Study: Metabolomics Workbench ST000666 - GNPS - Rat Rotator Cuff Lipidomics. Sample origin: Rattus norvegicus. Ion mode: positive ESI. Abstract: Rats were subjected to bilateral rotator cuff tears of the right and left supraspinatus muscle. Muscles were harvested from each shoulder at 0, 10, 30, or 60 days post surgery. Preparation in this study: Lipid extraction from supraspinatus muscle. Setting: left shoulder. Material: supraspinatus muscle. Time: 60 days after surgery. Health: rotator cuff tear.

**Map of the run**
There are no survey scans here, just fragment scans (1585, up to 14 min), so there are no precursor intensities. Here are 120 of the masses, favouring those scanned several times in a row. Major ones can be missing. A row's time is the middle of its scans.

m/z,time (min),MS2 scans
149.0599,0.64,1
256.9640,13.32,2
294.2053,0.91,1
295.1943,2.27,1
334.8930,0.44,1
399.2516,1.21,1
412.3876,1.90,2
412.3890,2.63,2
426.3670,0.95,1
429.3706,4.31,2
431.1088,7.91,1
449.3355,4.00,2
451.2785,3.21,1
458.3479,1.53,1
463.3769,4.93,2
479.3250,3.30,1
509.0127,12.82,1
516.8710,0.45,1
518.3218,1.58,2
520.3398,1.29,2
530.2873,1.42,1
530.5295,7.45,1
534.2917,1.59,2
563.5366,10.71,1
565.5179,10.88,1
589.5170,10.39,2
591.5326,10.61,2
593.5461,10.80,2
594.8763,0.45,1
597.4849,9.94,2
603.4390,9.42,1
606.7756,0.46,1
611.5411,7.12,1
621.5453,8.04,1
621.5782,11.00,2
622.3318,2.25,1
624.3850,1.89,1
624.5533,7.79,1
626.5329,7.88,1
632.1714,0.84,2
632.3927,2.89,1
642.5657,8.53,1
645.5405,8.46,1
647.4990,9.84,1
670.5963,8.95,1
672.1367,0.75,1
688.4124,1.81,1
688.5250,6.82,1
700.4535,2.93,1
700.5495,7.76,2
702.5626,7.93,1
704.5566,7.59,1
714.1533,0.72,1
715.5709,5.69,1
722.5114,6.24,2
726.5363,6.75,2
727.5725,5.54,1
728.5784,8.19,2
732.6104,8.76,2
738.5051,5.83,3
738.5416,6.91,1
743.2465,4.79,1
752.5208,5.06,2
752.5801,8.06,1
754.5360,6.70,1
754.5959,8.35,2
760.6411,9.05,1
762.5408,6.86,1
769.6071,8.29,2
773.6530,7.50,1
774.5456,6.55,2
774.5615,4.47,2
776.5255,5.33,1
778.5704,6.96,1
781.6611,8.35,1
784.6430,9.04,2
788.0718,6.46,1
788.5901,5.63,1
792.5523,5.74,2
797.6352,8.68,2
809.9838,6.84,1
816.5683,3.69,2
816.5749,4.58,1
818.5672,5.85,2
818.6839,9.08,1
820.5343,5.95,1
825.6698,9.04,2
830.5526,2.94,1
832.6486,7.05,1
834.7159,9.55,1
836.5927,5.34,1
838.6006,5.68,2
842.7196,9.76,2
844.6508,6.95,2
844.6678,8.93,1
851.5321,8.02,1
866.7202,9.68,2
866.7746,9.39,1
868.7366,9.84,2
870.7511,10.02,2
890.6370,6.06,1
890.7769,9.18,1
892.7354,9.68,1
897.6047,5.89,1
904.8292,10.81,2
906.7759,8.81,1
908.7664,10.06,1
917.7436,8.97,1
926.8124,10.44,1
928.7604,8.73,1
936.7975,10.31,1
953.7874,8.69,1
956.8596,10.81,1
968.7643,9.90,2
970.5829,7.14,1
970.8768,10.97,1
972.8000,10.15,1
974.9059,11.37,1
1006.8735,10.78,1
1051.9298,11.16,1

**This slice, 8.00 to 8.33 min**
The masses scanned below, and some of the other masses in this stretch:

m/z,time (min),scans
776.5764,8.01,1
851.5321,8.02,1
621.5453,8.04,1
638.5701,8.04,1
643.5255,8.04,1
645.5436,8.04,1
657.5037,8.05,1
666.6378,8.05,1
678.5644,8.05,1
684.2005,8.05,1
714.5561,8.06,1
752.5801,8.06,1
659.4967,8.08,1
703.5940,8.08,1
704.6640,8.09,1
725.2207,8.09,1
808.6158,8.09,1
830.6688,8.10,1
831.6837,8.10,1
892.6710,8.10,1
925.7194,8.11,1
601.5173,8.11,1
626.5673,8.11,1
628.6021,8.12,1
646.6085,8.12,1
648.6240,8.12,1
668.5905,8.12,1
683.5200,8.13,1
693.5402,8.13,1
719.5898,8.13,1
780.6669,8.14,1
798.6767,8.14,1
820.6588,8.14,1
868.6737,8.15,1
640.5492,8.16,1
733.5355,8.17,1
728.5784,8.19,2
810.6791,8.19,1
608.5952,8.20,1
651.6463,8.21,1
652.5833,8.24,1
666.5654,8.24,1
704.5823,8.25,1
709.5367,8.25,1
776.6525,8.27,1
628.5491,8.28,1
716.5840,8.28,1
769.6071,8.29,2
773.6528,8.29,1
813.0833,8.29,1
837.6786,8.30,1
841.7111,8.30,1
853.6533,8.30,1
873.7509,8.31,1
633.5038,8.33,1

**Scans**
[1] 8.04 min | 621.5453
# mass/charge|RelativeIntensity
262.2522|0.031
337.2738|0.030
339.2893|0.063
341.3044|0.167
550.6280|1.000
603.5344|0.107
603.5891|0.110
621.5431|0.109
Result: Likely inorganic or metal-containing ion.

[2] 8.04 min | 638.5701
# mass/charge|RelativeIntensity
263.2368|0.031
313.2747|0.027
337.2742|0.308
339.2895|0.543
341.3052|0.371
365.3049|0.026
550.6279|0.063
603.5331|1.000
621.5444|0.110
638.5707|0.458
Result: Fragments are those of a diacylglycerol. Mass fits DG 36:2, C39H72O5, as [M+NH4]+.
Assigned peaks: 638.5707 C39H76NO5+ precursor | 621.5444 C39H73O5+ loss of NH3 | 603.5331 C39H71O4+ loss of H2O + NH3 | 341.3052 C21H41O3+ | 339.2895 C21H39O3+ | 337.2742 C21H37O3+

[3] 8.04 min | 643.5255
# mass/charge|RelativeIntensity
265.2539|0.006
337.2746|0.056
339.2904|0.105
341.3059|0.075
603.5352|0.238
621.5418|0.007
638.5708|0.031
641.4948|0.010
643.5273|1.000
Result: Comes out with scan 2, and together they fit one molecule, C39H72O5, as [M+NH4]+ there and [M+Na]+ here. So this ion is probably C39H72NaO5+.
Assigned peaks: 643.5273 C39H72NaO5+ precursor | 341.3059 C21H41O3+ | 339.2904 C21H39O3+ | 337.2746 C21H37O3+

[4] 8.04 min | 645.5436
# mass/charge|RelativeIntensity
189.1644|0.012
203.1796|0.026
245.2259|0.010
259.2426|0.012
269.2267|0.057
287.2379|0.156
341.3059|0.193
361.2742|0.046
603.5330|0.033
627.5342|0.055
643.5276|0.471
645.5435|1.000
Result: Ion formula probably C41H73O5+.

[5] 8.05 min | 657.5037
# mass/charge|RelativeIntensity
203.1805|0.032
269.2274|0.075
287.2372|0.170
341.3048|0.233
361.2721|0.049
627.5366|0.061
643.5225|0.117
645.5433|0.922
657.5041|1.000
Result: Ion formula probably C39H70NaO6+. Another ion of the same compound would help confirm this.

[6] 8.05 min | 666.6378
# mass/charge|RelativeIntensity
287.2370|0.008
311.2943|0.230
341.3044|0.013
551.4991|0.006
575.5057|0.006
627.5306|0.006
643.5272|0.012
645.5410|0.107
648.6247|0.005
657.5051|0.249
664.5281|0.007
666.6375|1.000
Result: Ion formula probably C42H84NO4+.

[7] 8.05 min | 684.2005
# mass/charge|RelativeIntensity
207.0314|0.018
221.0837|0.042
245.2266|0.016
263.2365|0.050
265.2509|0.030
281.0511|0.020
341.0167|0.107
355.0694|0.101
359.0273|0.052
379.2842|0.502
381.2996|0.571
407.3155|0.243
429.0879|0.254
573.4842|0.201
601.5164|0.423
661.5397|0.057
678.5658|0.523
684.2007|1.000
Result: Likely siloxane background ion.

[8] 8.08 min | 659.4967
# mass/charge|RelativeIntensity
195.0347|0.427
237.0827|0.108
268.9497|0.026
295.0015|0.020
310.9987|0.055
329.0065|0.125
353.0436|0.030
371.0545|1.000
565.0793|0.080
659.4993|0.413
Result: Comes out with scan 2, and together they fit one molecule, C39H72O5, as [M+NH4]+ there and [M+K]+ here. So this ion is probably C39H72KO5+.

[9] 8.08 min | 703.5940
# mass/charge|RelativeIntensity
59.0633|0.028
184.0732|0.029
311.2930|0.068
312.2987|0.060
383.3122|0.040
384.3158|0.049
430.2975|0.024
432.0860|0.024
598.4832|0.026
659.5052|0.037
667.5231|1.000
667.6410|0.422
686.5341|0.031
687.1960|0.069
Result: Ion formula probably C43H79N2O5+. Another ion of the same compound would help confirm this. Much of the strong signal is not assigned to this ion.

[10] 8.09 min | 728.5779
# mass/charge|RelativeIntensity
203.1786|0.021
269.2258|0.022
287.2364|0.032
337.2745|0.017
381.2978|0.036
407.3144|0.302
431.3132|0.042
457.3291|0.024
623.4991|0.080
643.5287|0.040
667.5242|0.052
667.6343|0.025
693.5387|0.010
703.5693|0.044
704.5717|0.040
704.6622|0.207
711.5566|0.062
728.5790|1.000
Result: C45H78NO6+; most likely C45H74O6 as [M+NH4]+. No structure assigned. Class: Glycerolipids. A better scan would help confirm this.
Assigned peaks: 728.5790 C45H78NO6+ precursor | 711.5566 C45H75O6+ loss of NH3 | 643.5287 C41H71O5+ loss of C4H7NO | 623.4991 C41H67O4+ | 457.3291 C29H45O4+ | 431.3132 C27H43O4+ | 407.3144 C25H43O4+ | 381.2978 C23H41O4+ | 337.2745 C21H37O3+ | 287.2364 C20H31O+ | 269.2258 C20H29+ | 203.1786 C15H23+

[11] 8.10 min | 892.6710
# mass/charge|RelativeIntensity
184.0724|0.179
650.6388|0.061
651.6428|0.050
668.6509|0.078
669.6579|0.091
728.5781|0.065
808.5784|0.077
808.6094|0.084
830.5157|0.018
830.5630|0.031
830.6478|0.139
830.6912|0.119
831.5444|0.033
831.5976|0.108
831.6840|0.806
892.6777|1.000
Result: Tentatively the lipid PC 44:5 (C52H94NO8P, [M+H]+). A better scan would help confirm this.
Assigned peaks: 892.6777 C52H95NO8P+ precursor | 831.6840 C51H94NO5P+• | 808.6094 C51H85O5P+• | 669.6579 C46H85O2+ | 651.6428 C46H83O+ | 184.0724 C5H15NO4P+

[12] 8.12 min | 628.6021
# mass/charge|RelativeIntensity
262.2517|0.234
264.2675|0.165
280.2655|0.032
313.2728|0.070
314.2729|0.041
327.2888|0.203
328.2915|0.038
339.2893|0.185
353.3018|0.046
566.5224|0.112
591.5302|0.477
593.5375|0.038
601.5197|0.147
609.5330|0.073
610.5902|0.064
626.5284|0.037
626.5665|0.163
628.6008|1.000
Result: Ion formula probably C42H78NO2+. A better scan would help confirm this.

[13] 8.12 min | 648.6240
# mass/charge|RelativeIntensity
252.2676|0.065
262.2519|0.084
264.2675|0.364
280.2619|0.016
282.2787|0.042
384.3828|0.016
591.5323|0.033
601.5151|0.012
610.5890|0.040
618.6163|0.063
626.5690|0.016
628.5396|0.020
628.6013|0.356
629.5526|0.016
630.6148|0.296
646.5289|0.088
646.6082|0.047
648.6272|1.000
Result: ceramide; Cer 18:1;O2/24:1; C42H81NO3; [M+H]+.
Assigned peaks: 648.6272 C42H82NO3+ precursor | 630.6148 C42H80NO2+ loss of H2O | 618.6163 C41H80NO2+ loss of CH2O | 384.3828 C24H50NO2+ | 282.2787 C18H36NO+ | 280.2619 C18H34NO+ | 264.2675 C18H34N+ | 262.2519 C18H32N+ | 252.2676 C17H34N+

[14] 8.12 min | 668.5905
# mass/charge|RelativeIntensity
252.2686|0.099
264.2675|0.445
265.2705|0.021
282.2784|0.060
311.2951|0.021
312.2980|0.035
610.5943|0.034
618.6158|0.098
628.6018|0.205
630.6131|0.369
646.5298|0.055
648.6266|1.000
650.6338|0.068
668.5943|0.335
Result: Composition C42H79NNaO3+; not identified further. A better scan would help confirm this.

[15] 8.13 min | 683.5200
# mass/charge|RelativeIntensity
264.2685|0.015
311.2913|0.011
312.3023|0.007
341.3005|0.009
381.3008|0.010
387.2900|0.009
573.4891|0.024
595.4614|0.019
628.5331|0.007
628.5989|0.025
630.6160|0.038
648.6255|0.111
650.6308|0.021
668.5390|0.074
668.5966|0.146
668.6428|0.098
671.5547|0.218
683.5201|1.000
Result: Composition C41H72NaO6+; not identified further. Another ion of the same compound would help confirm this.

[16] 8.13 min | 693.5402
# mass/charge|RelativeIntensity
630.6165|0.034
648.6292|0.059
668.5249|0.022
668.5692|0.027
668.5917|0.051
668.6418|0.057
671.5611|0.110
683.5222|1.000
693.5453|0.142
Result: Composition C43H74NaO5+; not identified further. Another ion of the same compound would help confirm this. Much of the strong signal is not assigned to this ion.

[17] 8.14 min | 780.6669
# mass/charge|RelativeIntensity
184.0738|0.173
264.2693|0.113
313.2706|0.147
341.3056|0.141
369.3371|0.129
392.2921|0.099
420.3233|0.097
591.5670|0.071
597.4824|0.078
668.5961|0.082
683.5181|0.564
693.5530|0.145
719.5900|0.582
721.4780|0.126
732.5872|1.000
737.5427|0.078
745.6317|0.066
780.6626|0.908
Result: Ion formula probably C47H90NO7+. A better scan would help confirm this.

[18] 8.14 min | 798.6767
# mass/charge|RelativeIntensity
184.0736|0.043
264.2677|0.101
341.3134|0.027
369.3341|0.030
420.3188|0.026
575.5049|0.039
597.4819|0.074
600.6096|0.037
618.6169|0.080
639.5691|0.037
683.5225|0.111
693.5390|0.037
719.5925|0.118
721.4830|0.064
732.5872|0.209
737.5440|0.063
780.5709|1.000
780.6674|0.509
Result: Ion formula probably C47H92NO8+. Much of the strong signal is not assigned to this ion.

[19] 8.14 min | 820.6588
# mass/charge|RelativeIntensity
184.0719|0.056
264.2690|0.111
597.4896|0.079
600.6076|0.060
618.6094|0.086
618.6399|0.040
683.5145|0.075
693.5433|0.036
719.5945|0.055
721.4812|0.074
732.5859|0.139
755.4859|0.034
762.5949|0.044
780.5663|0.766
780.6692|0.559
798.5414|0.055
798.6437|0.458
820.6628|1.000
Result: Composition C47H91NNaO8+; not identified further. Another ion of the same compound would help confirm this.

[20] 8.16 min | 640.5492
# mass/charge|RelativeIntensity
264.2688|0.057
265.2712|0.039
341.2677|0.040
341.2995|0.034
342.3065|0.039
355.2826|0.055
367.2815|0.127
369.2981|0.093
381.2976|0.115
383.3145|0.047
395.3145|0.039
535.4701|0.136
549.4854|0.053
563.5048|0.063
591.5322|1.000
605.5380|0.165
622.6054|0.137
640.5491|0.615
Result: Ion formula probably C38H74NO6+.

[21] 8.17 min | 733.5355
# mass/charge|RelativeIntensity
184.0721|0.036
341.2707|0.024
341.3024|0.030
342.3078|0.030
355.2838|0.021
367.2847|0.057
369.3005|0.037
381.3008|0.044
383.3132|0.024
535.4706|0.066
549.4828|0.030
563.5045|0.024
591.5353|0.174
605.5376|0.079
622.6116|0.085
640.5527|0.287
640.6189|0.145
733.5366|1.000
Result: Elutes with scan 10, and the two masses fit one molecule, C45H74O6, as [M+NH4]+ there and [M+Na]+ here. From this scan alone: Ion formula probably C40H78O9P+.
Assigned peaks: 733.5366 C40H78O9P+ precursor | 591.5353 C38H71O4+ | 563.5045 C36H67O4+ | 535.4706 C34H63O4+ | 383.3132 C23H43O4+ | 381.3008 C23H41O4+ | 369.3005 C22H41O4+ | 367.2847 C22H39O4+ | 355.2838 C21H39O4+ | 341.2707 C20H37O4+

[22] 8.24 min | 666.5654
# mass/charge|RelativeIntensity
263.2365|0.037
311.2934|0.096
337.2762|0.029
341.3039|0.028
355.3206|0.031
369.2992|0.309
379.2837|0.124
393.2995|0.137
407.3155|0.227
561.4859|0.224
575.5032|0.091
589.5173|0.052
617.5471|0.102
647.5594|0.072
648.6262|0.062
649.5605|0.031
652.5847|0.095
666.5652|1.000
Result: C40H76NO6+; most likely C40H72O6 as [M+NH4]+. No structure assigned.
Assigned peaks: 666.5652 C40H76NO6+ precursor | 649.5605 C40H75NO5+• | 589.5173 C38H69O4+ loss of C2H7NO2 | 575.5032 C37H67O4+ loss of C3H9NO2 | 561.4859 C36H65O4+ | 407.3155 C25H43O4+ | 393.2995 C24H41O4+ | 379.2837 C23H39O4+ | 369.2992 C22H41O4+ | 355.3206 C22H43O3+ | 341.3039 C21H41O3+ | 311.2934 C20H39O2+ | 263.2365 C18H31O+

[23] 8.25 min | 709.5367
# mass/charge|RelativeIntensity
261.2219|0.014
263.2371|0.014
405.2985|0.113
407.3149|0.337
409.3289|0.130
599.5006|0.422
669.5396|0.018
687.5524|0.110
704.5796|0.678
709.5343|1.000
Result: Ion formula probably C43H74NaO6+. Another ion of the same compound would help confirm this.

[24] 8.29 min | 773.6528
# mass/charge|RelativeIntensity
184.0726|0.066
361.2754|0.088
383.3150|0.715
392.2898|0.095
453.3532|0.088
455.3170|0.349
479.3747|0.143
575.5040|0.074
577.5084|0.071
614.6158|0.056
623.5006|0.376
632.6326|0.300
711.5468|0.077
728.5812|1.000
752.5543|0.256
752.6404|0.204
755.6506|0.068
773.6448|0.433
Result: Ion formula probably C44H90N2O6P+.

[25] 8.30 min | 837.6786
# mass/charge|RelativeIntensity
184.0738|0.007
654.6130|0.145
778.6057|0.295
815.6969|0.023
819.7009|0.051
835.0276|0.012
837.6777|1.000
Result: Lipid SM 42:1;O2 (C47H95N2O6P, [M+Na]+); chains and positions are not fixed.
Assigned peaks: 837.6777 C47H95N2NaO6P+ precursor | 778.6057 C44H86NNaO6P+ loss of C3H9N

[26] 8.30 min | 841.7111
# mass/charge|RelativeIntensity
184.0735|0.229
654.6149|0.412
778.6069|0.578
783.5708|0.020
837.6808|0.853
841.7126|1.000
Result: Ion formula probably C49H98N2O6P+.

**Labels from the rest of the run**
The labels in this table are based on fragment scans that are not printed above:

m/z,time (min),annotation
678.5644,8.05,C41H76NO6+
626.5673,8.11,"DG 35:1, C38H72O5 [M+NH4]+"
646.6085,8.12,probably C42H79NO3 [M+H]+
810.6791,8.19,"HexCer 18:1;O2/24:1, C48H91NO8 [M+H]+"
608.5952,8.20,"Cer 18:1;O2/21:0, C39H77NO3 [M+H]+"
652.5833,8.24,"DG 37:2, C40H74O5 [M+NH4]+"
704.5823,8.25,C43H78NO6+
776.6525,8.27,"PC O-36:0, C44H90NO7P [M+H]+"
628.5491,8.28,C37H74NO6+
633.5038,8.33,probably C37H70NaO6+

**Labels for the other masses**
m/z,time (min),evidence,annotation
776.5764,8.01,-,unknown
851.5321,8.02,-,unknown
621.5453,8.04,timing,probably [M+H]+ of the molecule that gives 638.5701 (DG 36:2)
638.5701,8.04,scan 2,"DG 36:2, C39H72O5 [M+NH4]+"
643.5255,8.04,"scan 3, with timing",probably [M+Na]+ of the molecule that gives 638.5701 (DG 36:2)
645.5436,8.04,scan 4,tentatively C41H73O5+
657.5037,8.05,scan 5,tentatively C39H70NaO6+
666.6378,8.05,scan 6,tentatively C42H84NO4+
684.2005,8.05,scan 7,probably a siloxane background ion
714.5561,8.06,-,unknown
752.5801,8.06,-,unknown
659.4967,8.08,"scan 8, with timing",probably [M+K]+ of the molecule that gives 638.5701 (DG 36:2)
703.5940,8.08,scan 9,tentatively C43H79N2O5+ (the spectrum may be mixed)
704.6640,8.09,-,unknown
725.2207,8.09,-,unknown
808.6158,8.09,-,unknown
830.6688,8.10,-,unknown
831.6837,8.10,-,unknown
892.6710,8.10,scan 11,"tentatively PC 44:5, C52H94NO8P [M+H]+"
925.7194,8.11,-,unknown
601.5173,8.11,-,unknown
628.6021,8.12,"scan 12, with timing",probably [M+H-H2O]+ of the molecule that gives 646.6085 (C42H79NO3)
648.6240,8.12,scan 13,"Cer 18:1;O2/24:1, C42H81NO3 [M+H]+"
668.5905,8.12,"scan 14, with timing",probably [M+Na]+ of the molecule that gives 646.6085 (C42H79NO3)
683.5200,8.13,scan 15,probably C41H72NaO6+
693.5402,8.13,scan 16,probably C43H74NaO5+ (the spectrum may be mixed)
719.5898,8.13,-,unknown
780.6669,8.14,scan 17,tentatively C47H90NO7+
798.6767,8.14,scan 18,tentatively C47H92NO8+ (the spectrum may be mixed)
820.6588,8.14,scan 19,probably C47H91NNaO8+
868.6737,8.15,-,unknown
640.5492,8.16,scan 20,tentatively C38H74NO6+
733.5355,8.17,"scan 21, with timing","tentatively C40H78O9P+, though it may just be [M+Na]+ of the molecule that gives 728.5784 (C45H74O6)"
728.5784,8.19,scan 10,probably C45H74O6 [M+NH4]+
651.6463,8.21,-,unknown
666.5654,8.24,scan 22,probably C40H72O6 [M+NH4]+
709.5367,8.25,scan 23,tentatively C43H74NaO6+
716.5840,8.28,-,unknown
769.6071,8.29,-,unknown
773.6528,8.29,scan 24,tentatively C44H90N2O6P+
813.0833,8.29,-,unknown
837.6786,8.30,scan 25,"SM 42:1;O2, C47H95N2O6P [M+Na]+"
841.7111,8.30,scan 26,tentatively C49H98N2O6P+
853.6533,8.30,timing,probably [M+K]+ of the molecule that gives 837.6786 (SM 42:1;O2)
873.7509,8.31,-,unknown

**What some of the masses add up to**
- At 8.04 min, 4 masses probably come from one molecule, DG 36:2 (C39H72O5): 638.5701 [M+NH4]+, 621.5453 [M+H]+, 643.5255 [M+Na]+ and 659.4967 [M+K]+.
- At 8.12 min, 3 masses probably come from one molecule, C42H79NO3: 646.6085 [M+H]+, 668.5905 [M+Na]+ and 628.6021 [M+H-H2O]+.
- At 8.30 min, 2 masses probably come from one molecule, SM 42:1;O2 (C47H95N2O6P): 837.6786 [M+Na]+ and 853.6533 [M+K]+.